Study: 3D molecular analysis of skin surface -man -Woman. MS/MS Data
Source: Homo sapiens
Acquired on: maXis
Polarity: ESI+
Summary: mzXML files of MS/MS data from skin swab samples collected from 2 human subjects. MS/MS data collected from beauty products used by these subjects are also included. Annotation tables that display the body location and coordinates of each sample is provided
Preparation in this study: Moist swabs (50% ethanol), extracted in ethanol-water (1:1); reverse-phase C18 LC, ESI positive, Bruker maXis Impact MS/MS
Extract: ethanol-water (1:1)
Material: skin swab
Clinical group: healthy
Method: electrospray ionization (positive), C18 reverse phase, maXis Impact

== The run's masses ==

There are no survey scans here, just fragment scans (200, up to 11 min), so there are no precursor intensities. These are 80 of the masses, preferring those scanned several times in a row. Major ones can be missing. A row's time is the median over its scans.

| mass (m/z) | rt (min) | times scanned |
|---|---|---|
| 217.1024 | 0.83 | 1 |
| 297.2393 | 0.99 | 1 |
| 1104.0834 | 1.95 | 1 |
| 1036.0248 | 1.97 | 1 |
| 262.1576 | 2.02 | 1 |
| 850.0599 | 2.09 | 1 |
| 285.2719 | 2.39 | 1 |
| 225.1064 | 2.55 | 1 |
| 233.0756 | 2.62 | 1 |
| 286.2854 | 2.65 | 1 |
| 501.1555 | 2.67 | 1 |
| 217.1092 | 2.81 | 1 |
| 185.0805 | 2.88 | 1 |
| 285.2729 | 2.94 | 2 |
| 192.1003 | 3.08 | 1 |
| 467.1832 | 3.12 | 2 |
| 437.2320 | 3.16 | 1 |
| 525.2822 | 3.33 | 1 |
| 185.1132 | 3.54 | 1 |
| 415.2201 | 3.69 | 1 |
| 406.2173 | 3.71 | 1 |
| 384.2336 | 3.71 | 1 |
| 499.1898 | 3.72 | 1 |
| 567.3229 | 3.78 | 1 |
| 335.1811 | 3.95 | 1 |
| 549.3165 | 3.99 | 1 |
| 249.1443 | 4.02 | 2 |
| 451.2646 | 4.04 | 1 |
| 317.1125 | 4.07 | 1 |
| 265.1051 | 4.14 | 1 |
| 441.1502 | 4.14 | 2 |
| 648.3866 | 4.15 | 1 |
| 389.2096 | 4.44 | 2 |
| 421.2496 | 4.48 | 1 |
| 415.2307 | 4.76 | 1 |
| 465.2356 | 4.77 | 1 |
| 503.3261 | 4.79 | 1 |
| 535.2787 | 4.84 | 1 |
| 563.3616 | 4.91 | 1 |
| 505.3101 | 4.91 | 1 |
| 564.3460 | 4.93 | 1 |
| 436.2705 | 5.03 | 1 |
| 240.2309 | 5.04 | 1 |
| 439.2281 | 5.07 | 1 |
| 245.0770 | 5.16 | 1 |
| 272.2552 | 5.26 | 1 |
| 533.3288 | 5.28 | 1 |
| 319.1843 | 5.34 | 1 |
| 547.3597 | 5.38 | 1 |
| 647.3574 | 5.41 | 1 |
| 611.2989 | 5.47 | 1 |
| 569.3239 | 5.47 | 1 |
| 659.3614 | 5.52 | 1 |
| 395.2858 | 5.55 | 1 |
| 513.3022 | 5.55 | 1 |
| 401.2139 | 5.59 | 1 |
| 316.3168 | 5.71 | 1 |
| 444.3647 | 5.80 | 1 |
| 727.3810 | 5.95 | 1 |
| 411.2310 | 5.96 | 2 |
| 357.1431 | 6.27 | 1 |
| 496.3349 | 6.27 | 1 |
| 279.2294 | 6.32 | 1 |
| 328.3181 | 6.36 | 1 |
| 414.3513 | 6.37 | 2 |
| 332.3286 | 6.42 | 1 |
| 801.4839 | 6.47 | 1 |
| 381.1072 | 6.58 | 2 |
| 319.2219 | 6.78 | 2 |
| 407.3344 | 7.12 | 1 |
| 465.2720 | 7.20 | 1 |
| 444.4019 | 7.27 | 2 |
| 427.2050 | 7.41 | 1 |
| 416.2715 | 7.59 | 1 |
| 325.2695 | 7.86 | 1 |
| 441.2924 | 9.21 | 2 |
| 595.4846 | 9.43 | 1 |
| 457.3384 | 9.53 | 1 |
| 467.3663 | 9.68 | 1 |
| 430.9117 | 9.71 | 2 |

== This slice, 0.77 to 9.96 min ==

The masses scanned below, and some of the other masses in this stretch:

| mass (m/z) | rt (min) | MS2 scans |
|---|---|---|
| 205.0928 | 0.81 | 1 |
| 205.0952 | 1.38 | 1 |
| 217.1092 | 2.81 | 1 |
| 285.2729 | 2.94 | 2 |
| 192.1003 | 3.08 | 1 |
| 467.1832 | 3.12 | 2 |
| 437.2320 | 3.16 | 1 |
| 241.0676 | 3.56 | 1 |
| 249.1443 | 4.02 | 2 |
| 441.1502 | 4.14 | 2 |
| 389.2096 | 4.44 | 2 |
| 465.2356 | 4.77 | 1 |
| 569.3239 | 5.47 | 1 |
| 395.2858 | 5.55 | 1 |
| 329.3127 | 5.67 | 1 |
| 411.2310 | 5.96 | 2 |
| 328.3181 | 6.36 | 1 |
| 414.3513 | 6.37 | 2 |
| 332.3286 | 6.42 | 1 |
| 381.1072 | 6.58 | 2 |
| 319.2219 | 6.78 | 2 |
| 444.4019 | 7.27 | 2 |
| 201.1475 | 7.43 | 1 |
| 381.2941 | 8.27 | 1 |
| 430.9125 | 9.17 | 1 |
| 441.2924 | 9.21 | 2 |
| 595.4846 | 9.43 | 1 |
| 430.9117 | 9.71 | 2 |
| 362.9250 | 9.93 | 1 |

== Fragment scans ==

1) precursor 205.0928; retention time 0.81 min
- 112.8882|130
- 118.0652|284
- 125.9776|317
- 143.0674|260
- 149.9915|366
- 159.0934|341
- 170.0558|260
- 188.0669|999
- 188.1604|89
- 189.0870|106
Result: Tentative composition C6H13N4O4+.

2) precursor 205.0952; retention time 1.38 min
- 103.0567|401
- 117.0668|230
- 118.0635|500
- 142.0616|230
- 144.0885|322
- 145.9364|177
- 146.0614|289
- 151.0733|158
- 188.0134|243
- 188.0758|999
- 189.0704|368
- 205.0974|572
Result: C11H13N2O2+; most likely C11H12N2O2 as [M+H]+. No structure assigned. Some main peaks are unassigned, so the spectrum may be mixed.

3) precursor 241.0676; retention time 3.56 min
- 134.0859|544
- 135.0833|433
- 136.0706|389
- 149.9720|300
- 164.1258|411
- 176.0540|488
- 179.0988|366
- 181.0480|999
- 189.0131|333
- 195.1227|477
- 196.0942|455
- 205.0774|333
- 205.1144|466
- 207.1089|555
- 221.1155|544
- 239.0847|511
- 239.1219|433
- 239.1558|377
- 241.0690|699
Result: Tentative composition C9H14NaO6+. This scan alone may not settle the call. Some main peaks are unassigned, so the spectrum may be mixed.

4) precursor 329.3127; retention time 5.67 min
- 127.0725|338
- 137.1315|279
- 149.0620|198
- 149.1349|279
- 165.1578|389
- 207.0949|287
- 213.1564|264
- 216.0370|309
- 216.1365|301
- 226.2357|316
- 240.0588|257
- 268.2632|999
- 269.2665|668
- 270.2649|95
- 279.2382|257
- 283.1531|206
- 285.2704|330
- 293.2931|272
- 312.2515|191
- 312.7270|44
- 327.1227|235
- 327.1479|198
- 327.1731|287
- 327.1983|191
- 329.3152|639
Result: Tentative composition C19H41N2O2+. This scan alone may not settle the call. Some main peaks are unassigned, so the spectrum may be mixed.

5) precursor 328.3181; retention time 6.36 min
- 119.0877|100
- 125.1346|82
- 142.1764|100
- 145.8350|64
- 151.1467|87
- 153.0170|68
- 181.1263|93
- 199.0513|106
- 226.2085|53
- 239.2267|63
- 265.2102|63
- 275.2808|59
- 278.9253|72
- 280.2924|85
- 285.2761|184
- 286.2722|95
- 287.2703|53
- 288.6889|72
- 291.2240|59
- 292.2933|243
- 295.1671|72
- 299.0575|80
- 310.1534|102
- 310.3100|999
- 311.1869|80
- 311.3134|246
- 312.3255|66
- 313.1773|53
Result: Tentative composition C20H42NO2+. Estimated probability 0.55.
Peaks:
  151.1467 = C11H19+
  285.2761 = C18H37O2+
  286.2722 = C17H36NO2+
  310.3100 = C20H40NO+
Candidates for C20H41NO2 [M+H]+, with the chance of each:
  N,N-Dimethylsphingosine, CCCCCCCCCCCCCC=CC(O)C(CO)N(C)C 14%
  other 86%

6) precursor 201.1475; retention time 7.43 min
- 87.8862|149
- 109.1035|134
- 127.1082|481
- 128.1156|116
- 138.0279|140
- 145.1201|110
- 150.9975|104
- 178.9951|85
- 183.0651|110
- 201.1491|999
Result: Tentative composition C11H21O3+. This scan alone may not settle the call.

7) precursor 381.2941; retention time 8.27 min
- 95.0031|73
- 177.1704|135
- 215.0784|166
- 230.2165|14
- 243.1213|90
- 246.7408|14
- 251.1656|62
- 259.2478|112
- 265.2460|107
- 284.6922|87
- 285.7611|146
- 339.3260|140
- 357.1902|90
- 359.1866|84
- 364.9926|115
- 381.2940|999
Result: Tentative composition C21H42NaO4+. This ion alone may not settle the call.

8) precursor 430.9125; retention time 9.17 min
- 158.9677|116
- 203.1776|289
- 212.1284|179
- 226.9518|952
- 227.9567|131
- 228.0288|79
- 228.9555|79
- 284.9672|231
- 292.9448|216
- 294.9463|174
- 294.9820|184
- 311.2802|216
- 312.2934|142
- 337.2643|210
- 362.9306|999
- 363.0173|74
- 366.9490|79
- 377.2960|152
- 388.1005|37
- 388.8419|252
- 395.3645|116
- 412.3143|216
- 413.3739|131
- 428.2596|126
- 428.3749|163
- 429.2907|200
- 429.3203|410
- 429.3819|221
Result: Reads as salt cluster ion. This scan alone may not settle the call. Estimated probability 0.77.

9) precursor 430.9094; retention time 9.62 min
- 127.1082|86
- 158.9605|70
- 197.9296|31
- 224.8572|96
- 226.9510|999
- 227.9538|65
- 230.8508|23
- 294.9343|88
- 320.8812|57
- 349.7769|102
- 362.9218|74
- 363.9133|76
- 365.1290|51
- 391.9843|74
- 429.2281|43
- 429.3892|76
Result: Reads as inorganic or metal-containing ion. Estimated probability 0.80.

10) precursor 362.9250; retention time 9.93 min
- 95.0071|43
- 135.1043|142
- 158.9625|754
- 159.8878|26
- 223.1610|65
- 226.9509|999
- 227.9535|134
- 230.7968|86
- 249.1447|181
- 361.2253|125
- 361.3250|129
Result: Reads as salt cluster ion. Estimated probability 0.80.

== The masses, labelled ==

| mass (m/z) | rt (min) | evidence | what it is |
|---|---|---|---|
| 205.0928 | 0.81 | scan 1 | tentatively C6H13N4O4+ |
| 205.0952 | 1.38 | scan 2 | probably C11H12N2O2 [M+H]+ (the spectrum may be mixed) |
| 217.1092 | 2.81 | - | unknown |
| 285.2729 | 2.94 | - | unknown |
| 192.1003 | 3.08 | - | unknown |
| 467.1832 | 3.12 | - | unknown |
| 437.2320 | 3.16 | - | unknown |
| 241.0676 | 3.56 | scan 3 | tentatively C9H14NaO6+ (the spectrum may be mixed) |
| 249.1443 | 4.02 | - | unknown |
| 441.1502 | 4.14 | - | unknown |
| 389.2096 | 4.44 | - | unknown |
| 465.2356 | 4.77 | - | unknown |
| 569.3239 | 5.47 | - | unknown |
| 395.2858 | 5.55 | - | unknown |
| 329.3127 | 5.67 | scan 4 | tentatively C19H41N2O2+ (the spectrum may be mixed) |
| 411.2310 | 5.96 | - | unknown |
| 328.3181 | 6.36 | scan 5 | tentatively C20H42NO2+ |
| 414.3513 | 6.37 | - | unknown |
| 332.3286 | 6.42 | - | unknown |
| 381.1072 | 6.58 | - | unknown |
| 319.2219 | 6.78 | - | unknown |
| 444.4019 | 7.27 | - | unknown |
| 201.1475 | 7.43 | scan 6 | tentatively C11H21O3+ |
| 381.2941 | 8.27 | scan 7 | tentatively C21H42NaO4+ |
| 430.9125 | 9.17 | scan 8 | probably a salt cluster ion |
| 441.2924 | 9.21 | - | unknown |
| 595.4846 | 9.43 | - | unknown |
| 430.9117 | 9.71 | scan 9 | probably an inorganic or metal-containing ion |
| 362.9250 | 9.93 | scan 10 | probably a salt cluster ion |